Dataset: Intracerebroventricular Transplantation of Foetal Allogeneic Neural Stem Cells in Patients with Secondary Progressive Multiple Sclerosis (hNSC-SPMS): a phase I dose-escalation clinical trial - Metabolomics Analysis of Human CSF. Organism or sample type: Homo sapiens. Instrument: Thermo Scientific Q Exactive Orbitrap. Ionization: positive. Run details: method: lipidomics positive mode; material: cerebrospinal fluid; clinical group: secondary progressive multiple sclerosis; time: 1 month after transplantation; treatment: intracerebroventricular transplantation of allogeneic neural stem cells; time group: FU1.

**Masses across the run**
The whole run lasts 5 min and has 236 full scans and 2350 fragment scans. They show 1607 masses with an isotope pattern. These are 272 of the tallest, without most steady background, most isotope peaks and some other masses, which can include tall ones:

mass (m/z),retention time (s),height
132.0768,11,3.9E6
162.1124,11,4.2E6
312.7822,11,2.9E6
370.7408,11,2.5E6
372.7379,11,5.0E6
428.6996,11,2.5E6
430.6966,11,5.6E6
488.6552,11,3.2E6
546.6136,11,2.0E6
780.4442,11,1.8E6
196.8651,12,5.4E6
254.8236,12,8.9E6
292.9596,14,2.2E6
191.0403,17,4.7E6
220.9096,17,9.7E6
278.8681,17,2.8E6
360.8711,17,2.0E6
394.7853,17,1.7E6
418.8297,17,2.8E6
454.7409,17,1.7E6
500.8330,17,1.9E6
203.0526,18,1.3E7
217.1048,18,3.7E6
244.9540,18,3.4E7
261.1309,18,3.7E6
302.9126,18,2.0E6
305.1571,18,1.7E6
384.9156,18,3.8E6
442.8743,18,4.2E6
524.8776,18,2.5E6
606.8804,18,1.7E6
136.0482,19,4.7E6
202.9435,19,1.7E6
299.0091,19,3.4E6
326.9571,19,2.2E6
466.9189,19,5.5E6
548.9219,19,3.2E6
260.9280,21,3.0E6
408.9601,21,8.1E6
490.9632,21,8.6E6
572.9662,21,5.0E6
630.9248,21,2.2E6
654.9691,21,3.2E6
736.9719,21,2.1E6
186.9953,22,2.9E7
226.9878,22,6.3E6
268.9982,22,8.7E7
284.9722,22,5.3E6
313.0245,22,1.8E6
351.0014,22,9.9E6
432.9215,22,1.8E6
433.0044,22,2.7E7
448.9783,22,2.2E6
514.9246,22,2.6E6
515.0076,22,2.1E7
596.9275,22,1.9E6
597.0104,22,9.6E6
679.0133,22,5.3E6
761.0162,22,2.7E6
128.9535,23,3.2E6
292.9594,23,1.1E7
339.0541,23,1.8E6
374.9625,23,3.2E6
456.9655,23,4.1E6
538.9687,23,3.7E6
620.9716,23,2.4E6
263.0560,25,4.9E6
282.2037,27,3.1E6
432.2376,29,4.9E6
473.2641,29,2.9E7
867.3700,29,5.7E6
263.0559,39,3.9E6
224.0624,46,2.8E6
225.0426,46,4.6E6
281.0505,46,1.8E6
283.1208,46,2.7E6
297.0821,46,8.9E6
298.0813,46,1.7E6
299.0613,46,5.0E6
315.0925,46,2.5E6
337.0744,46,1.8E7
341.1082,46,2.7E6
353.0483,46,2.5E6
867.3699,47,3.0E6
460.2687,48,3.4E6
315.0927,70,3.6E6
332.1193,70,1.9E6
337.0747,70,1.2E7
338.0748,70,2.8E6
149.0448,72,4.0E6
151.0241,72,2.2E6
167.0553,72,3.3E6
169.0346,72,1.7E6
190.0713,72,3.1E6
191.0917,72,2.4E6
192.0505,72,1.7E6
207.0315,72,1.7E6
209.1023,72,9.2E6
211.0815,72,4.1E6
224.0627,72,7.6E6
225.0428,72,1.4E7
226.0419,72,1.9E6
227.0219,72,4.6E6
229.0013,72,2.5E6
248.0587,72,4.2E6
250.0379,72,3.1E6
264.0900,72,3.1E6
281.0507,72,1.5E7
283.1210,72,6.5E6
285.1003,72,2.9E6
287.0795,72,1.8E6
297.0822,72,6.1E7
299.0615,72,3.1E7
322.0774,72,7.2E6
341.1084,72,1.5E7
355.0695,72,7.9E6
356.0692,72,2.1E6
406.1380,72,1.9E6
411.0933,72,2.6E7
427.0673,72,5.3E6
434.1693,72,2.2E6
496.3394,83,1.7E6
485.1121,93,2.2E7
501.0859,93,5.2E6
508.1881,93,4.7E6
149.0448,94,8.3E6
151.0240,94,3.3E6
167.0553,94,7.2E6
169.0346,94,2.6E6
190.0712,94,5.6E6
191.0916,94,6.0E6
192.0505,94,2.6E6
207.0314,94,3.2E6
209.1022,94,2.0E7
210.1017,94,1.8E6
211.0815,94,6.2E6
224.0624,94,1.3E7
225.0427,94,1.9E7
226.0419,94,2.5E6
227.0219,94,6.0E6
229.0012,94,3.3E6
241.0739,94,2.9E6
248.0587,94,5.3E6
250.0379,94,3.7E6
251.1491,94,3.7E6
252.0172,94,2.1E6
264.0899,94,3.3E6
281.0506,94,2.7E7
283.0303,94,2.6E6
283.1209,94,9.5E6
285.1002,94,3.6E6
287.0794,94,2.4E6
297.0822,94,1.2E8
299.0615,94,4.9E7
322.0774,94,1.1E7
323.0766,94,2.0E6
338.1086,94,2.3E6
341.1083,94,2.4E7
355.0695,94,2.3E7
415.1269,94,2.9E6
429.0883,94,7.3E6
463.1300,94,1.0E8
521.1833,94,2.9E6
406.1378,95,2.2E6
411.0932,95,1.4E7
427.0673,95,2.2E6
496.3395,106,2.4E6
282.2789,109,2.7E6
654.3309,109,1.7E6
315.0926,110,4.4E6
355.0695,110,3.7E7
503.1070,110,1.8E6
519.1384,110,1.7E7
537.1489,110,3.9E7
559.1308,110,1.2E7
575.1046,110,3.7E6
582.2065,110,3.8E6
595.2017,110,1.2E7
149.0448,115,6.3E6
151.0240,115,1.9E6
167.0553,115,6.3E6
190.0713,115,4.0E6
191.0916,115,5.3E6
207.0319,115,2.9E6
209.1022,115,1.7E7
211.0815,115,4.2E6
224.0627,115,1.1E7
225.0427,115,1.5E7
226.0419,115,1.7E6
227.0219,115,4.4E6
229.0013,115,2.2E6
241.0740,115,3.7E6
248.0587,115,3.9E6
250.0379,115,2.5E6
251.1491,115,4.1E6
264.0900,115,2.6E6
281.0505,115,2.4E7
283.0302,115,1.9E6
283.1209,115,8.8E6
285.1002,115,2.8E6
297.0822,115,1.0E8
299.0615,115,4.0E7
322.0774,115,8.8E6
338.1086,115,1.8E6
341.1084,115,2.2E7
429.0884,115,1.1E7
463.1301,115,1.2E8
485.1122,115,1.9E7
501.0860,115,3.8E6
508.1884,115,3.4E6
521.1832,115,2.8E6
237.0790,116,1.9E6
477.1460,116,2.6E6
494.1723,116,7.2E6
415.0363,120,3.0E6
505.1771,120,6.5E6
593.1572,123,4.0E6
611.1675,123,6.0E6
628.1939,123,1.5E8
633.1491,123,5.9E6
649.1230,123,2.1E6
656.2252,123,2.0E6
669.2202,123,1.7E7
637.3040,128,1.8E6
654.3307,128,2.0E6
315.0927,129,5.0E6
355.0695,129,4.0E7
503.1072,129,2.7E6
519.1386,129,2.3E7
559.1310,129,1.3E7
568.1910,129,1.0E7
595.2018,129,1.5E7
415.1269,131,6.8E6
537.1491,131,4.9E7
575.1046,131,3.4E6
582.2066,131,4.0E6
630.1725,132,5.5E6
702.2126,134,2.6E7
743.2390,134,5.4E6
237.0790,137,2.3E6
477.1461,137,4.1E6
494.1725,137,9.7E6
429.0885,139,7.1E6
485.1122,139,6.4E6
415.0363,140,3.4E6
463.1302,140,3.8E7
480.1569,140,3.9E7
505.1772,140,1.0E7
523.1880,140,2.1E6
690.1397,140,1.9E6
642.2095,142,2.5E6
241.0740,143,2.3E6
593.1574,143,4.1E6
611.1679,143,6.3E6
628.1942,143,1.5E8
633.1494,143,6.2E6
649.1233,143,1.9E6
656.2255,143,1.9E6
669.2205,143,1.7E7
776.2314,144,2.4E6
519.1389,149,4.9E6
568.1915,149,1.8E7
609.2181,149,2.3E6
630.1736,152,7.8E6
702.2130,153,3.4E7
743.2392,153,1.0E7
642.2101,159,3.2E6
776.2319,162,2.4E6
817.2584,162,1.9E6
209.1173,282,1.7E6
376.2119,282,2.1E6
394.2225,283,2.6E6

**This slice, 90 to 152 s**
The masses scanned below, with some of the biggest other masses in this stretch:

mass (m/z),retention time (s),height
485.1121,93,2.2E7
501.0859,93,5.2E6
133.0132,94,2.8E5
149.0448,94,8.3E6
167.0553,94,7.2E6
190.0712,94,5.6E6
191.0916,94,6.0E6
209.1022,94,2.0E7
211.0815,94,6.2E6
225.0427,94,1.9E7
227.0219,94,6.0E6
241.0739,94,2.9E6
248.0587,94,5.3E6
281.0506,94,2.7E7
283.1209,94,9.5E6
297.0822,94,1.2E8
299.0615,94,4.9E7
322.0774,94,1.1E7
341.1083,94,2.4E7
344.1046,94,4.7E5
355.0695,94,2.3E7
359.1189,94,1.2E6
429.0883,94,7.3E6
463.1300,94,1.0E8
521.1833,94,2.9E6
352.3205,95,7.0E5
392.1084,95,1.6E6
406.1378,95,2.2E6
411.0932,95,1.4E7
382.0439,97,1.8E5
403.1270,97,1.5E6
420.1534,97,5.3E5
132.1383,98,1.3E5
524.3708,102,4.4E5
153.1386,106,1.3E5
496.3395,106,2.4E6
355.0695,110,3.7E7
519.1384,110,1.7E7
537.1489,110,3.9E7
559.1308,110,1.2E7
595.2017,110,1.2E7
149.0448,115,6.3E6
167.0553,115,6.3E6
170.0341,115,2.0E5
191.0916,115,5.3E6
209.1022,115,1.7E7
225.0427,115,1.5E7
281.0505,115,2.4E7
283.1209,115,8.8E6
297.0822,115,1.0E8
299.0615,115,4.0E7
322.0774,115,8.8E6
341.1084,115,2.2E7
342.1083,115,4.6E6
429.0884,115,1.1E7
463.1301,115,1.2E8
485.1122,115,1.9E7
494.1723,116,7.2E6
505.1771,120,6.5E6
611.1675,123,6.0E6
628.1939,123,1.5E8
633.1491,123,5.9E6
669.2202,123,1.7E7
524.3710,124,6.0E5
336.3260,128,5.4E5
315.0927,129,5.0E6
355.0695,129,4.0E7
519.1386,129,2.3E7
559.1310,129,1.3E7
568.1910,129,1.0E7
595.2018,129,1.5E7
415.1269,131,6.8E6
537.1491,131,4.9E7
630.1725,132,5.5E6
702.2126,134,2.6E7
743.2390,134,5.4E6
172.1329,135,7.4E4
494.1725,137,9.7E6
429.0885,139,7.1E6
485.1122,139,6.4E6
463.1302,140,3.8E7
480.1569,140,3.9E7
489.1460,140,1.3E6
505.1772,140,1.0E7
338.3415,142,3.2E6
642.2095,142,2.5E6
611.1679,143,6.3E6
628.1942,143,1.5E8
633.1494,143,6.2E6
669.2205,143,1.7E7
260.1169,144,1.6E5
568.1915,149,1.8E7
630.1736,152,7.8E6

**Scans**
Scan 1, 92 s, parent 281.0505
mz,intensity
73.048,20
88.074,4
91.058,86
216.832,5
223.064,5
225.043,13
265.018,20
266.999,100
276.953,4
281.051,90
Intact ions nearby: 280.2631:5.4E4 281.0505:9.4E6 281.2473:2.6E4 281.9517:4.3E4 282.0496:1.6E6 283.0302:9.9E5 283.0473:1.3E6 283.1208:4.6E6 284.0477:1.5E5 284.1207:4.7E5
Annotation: Reads as siloxane background ion.

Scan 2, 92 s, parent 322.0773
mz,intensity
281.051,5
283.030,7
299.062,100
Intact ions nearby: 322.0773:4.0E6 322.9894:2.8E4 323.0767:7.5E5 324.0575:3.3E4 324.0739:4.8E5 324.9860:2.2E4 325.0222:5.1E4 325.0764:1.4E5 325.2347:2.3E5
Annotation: Reads as siloxane background ion.

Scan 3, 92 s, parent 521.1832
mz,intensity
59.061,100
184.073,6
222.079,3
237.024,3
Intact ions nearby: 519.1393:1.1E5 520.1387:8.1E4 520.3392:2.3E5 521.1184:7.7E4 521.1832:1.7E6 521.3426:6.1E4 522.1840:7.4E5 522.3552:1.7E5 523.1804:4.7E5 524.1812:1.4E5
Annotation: Ranked ion formulas (unconfirmed): C17H33N2O16+ 0.11.

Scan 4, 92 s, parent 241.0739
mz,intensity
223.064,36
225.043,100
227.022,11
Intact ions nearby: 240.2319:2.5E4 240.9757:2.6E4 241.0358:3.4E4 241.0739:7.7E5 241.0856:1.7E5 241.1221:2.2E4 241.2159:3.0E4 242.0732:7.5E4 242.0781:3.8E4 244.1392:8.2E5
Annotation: Reads as siloxane background ion.

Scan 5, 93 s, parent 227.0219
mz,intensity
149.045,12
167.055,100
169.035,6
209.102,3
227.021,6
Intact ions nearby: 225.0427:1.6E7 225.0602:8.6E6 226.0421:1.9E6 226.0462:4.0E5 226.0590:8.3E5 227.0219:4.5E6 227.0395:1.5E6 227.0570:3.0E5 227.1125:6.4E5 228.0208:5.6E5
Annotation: Reads as siloxane background ion.

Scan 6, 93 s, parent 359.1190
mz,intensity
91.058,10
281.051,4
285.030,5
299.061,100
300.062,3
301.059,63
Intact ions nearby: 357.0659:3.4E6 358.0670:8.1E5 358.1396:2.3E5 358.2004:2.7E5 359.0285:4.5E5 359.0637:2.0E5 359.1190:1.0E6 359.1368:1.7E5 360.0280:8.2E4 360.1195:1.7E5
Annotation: Reads as siloxane background ion.

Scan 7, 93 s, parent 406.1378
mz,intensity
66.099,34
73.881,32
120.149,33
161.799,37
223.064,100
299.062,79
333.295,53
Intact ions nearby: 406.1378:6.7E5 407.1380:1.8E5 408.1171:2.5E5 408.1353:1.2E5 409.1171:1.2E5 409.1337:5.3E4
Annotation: Reads as siloxane background ion. A better scan would help confirm this.

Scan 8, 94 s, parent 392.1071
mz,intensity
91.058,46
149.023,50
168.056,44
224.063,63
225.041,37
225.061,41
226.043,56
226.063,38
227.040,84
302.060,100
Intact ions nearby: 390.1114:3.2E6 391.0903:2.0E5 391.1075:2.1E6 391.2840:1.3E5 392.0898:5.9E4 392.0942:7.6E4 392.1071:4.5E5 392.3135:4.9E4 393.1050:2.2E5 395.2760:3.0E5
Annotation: Ranked ion formulas (unconfirmed): C21H18N3O3S+ 0.70. Assuming C21H18N3O3S+: fragments: 302.060 C14H12N3O3S+, 168.056 C10H6N3+, 149.023 C8H5O3+.

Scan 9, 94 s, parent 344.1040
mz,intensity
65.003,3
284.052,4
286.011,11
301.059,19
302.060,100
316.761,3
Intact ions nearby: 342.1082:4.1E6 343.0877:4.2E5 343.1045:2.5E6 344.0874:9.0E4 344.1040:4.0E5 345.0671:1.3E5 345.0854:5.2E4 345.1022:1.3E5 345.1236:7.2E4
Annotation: Ranked ion formulas (unconfirmed): C18H19NO4P+ 0.27.

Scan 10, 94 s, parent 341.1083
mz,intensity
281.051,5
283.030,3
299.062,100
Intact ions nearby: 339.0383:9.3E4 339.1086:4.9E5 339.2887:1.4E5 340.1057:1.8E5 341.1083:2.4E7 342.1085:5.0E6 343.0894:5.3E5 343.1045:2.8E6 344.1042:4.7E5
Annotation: Reads as siloxane background ion.

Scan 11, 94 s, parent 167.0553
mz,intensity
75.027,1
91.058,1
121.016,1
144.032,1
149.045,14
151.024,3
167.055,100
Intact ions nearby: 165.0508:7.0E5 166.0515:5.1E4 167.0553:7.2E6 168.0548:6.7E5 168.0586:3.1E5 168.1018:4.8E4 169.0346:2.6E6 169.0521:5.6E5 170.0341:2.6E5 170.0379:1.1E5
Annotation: Reads as siloxane background ion.

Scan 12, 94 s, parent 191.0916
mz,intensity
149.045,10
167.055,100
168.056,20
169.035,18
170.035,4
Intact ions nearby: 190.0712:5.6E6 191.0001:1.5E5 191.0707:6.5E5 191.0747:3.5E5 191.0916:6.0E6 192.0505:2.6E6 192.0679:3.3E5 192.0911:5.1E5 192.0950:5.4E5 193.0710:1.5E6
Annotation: Reads as siloxane background ion.

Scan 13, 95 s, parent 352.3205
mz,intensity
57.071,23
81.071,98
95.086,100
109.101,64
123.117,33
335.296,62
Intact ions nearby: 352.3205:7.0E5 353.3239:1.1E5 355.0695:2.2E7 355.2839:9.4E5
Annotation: C22H42NO2+; most likely C22H38O2 as [M+NH4]+. No structure assigned. Likely class: Fatty Acyls.
Peak assignments:
- m/z 57.071 C4H9+
- m/z 81.071 C6H9+
- m/z 95.086 C7H11+
- m/z 109.101 C8H13+
- m/z 123.117 C9H15+
- m/z 335.296 C22H39O2+ (NH3 lost)

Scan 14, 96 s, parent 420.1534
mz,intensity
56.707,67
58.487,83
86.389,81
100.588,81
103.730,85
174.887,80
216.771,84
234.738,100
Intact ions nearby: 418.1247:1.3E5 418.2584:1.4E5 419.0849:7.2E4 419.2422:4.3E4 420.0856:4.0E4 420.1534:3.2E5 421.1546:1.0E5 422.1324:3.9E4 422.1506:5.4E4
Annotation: Tentative composition C21H23N3NaO5+. A better scan would help confirm this. Much of the strong signal is not assigned to this ion.

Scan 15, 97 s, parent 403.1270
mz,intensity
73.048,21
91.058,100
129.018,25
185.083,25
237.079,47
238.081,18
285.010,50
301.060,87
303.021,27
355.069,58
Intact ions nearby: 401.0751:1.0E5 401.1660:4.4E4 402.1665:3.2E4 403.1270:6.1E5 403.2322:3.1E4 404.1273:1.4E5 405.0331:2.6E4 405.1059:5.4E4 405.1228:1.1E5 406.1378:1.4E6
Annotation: Reads as siloxane background ion.

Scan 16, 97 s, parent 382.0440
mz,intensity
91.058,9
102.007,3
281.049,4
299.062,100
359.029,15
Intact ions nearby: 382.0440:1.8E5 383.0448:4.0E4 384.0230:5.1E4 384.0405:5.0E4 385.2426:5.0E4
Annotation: Reads as siloxane background ion.

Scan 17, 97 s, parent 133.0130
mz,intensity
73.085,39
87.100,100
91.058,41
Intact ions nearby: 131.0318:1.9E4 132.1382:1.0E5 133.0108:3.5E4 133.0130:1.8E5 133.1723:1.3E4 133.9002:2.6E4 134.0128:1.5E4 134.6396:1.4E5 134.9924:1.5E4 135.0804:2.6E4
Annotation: Tentative composition C4H5O5+.

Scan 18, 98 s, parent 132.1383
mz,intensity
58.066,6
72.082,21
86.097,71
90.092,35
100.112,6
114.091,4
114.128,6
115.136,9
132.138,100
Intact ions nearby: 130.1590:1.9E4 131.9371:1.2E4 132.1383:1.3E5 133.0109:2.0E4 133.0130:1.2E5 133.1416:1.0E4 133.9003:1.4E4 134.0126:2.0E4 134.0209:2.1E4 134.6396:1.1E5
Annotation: The ion is C7H18NO+. Likely class: Organonitrogen compounds.
Peak assignments:
- m/z 58.066 C3H8N+ (C4H10O lost)
- m/z 72.082 C4H10N+ (C3H8O lost)
- m/z 86.097 C5H12N+ (C2H6O lost)
- m/z 90.092 C4H12NO+ (C3H6 lost)
- m/z 100.112 C6H14N+ (CH4O lost)
- m/z 114.128 C7H16N+ (H2O lost)
- m/z 132.138 C7H18NO+ precursor

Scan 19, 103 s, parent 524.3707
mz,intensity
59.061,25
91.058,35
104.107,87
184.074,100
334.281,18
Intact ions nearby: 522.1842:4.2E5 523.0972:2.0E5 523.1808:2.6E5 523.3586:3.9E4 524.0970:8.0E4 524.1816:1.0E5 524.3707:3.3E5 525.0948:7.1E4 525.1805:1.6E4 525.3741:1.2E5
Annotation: lysophosphatidylcholine; LPC 18:0; C26H54NO7P; [M+H]+.
Peak assignments:
- m/z 104.107 C5H14NO+
- m/z 184.074 C5H15NO4P+

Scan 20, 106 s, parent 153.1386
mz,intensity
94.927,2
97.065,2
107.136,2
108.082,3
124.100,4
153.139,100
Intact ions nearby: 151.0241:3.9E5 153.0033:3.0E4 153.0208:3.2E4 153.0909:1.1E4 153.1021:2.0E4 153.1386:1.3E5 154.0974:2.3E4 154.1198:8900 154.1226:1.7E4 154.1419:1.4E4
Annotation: The ion is C9H17N2+.
Peak assignments:
- m/z 108.082 C7H10N+ (C2H7N lost)
- m/z 153.139 C9H17N2+ precursor

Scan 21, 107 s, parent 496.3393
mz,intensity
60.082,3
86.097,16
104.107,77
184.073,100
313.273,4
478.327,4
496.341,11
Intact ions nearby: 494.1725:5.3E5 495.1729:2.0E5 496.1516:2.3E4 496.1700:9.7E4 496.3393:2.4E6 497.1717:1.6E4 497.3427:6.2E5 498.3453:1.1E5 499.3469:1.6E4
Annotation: Fragments are those of a lysophosphatidylcholine. Mass fits LPC 16:0, C24H50NO7P, as [M+H]+.
Peak assignments:
- m/z 86.097 C5H12N+
- m/z 104.107 C5H14NO+
- m/z 184.073 C5H15NO4P+
- m/z 496.341 C24H51NO7P+ precursor

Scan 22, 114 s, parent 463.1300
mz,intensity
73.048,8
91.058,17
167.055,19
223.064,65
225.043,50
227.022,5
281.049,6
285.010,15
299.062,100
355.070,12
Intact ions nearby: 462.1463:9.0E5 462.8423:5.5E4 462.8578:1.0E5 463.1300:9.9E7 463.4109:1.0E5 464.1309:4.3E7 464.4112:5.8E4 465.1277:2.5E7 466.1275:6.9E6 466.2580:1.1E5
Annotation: Reads as siloxane background ion.

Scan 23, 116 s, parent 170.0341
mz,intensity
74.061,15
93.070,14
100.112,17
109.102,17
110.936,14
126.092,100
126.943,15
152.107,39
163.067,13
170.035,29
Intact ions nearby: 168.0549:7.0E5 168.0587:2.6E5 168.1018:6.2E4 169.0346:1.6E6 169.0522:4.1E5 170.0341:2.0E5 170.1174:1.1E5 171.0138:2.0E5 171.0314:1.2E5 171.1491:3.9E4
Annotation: Unknown.

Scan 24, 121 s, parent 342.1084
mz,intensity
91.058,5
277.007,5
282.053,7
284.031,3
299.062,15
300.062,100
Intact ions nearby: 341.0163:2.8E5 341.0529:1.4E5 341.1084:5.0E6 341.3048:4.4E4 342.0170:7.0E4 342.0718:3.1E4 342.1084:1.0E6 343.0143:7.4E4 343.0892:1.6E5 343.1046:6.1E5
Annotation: Losses from the precursor: C3H6 to 300.062. Ranked ion formulas (unconfirmed): C15H18F2N3O2S+ 0.51; C17H16N3O5+ 0.48. Top candidate: [M+H]+ of C15H17F2N3O2S. Assuming C15H18F2N3O2S+: fragment formulas: 300.062 C12H12F2N3O2S+, 282.053 C12H10F2N3OS+, 91.058 C4H11S+.

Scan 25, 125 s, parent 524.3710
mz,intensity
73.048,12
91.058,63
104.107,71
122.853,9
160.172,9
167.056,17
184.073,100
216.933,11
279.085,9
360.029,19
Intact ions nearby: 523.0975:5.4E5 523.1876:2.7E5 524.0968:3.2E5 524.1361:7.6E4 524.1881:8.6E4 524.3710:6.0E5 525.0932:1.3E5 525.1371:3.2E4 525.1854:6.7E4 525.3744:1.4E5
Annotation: Fragments are those of a lysophosphatidylcholine. Mass fits LPC 18:0, C26H54NO7P, as [M+H]+.
Peak assignments:
- m/z 104.107 C5H14NO+
- m/z 184.073 C5H15NO4P+

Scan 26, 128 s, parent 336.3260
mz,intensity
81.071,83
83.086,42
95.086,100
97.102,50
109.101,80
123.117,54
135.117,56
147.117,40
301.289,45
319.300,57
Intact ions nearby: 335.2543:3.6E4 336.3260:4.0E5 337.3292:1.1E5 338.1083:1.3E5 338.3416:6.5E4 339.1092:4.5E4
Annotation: The ion is C22H42NO+.
Peak assignments:
- m/z 81.071 C6H9+
- m/z 83.086 C6H11+
- m/z 95.086 C7H11+
- m/z 97.102 C7H13+
- m/z 109.101 C8H13+
- m/z 123.117 C9H15+
- m/z 135.117 C10H15+
- m/z 147.117 C11H15+
- m/z 301.289 C22H37+ (H2O + NH3 lost)
- m/z 319.300 C22H39O+ (NH3 lost)

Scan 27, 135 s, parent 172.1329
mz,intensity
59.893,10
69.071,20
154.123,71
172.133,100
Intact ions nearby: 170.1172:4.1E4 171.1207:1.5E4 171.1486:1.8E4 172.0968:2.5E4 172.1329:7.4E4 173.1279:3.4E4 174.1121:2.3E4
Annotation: The ion is C9H18NO2+.
Peak assignments:
- m/z 69.071 C5H9+
- m/z 154.123 C9H16NO+ (H2O lost)
- m/z 172.133 C9H18NO2+ precursor

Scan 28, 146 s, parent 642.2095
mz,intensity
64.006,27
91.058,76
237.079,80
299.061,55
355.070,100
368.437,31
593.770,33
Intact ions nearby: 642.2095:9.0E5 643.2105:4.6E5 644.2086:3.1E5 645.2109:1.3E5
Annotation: Reads as siloxane background ion.

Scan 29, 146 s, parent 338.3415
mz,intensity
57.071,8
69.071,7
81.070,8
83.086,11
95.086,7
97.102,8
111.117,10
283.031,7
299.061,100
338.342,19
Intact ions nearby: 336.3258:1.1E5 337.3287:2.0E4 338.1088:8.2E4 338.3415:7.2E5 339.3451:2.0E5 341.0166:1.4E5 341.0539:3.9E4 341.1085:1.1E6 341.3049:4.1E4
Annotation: The ion is C22H44NO+. Much of the strong signal is not assigned to this ion.

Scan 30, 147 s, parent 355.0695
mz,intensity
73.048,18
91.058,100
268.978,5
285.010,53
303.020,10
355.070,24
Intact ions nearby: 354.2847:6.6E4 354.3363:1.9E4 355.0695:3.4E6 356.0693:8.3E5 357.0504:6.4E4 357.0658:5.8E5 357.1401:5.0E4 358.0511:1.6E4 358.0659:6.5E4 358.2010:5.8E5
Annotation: Reads as siloxane background ion.

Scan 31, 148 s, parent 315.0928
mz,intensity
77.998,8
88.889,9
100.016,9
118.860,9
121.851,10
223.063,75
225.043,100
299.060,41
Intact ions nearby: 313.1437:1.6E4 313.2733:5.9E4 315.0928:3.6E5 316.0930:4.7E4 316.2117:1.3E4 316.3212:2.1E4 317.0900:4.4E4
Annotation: Reads as siloxane background ion.

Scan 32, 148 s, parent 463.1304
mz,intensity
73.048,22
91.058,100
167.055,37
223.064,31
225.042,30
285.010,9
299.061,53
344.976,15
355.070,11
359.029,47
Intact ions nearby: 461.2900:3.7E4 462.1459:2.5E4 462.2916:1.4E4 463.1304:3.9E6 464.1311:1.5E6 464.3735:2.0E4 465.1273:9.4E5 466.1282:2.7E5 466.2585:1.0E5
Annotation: Reads as siloxane background ion.

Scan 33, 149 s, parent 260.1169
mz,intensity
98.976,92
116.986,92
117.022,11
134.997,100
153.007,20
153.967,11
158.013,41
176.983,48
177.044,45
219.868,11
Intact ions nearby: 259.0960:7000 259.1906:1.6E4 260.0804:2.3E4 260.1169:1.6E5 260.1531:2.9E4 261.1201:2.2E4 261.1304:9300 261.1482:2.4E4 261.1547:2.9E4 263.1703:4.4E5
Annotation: Likely calcium adduct ion: CaC10H22NO4+.

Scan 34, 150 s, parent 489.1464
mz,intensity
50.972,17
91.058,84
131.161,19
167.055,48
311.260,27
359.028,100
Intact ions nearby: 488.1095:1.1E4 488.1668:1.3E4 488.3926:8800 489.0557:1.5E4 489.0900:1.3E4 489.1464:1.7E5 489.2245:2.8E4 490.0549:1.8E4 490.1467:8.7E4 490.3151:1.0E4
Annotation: Reads as siloxane background ion.

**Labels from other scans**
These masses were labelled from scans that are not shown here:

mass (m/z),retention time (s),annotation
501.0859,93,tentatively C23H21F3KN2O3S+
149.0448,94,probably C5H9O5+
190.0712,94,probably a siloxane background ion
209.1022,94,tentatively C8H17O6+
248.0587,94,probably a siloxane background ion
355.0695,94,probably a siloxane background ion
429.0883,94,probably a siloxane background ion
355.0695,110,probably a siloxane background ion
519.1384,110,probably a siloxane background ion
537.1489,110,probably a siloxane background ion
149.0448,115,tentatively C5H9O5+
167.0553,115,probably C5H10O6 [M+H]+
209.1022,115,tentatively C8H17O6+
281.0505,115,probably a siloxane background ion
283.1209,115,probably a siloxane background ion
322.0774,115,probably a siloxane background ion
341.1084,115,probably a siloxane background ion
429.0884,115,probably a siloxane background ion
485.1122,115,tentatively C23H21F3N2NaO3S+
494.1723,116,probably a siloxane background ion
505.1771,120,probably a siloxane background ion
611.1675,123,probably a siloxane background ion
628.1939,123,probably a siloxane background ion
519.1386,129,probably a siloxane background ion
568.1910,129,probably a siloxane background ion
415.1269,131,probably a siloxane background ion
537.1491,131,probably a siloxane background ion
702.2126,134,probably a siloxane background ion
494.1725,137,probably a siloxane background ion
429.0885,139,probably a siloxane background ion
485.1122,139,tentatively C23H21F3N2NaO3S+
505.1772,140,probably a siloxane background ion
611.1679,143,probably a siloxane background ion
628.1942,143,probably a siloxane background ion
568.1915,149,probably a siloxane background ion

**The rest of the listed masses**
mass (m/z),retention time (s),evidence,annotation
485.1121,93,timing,probably [M+Na]+ of the molecule that gives 501.0859 (tentatively C23H21F3N2O3S)
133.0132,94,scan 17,tentatively C4H5O5+
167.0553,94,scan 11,probably a siloxane background ion
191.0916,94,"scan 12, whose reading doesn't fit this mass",unassigned
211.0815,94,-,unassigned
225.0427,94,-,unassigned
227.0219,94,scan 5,probably a siloxane background ion
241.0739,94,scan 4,probably a siloxane background ion
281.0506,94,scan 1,probably a siloxane background ion
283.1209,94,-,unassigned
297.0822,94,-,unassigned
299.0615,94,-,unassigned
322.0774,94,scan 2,probably a siloxane background ion
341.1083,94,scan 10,probably a siloxane background ion
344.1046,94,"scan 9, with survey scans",probably an isotope peak of 341.1083
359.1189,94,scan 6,probably a siloxane background ion
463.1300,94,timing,probably [M+H]+ of the molecule that gives 501.0859 (tentatively C23H21F3N2O3S)
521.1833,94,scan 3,unassigned
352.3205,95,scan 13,probably C22H38O2 [M+NH4]+
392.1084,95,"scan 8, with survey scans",probably an isotope peak of 389.1112
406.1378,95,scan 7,probably a siloxane background ion
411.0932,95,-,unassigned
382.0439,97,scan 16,probably a siloxane background ion
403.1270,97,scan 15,probably a siloxane background ion
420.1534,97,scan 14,tentatively C21H23N3NaO5+ (the spectrum may be mixed)
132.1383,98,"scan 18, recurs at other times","C7H18NO+ (perhaps background, or a peak's tail)"
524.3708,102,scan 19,"LPC 18:0, C26H54NO7P [M+H]+"
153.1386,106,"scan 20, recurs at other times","C9H17N2+ (perhaps background, or a peak's tail)"
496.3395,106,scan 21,"LPC 16:0, C24H50NO7P [M+H]+"
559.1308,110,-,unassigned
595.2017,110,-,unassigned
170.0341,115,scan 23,unassigned
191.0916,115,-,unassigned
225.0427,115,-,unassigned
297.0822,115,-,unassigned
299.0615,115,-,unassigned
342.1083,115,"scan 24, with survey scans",probably an isotope peak of 341.1084
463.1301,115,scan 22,probably a siloxane background ion
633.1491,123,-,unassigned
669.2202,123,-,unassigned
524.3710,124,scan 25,"LPC 18:0, C26H54NO7P [M+H]+"
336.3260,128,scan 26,C22H42NO+
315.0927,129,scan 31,probably a siloxane background ion
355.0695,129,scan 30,probably a siloxane background ion
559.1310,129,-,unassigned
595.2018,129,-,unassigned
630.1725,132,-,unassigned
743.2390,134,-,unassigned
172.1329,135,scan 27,C9H18NO2+
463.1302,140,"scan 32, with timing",probably [M+H]+ of the molecule that gives 485.1122 (tentatively C23H21F3N2O3S)
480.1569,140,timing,probably [M+NH4]+ of the molecule that gives 485.1122 (tentatively C23H21F3N2O3S)
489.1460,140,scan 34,probably a siloxane background ion
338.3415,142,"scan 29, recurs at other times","probably C22H44NO+ (the spectrum may be mixed) (perhaps background, or a peak's tail)"
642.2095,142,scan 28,probably a siloxane background ion
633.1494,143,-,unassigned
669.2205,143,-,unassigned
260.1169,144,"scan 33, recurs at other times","probably a calcium adduct ion (perhaps background, or a peak's tail)"
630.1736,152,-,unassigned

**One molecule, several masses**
- At 93 s, 3 masses probably come from one molecule, C23H21F3N2O3S: 501.0859 [M+K]+, 463.1300 [M+H]+ and 485.1121 [M+Na]+.
- At 139 s, 3 masses probably come from one molecule, C23H21F3N2O3S: 485.1122 [M+Na]+, 463.1302 [M+H]+ and 480.1569 [M+NH4]+.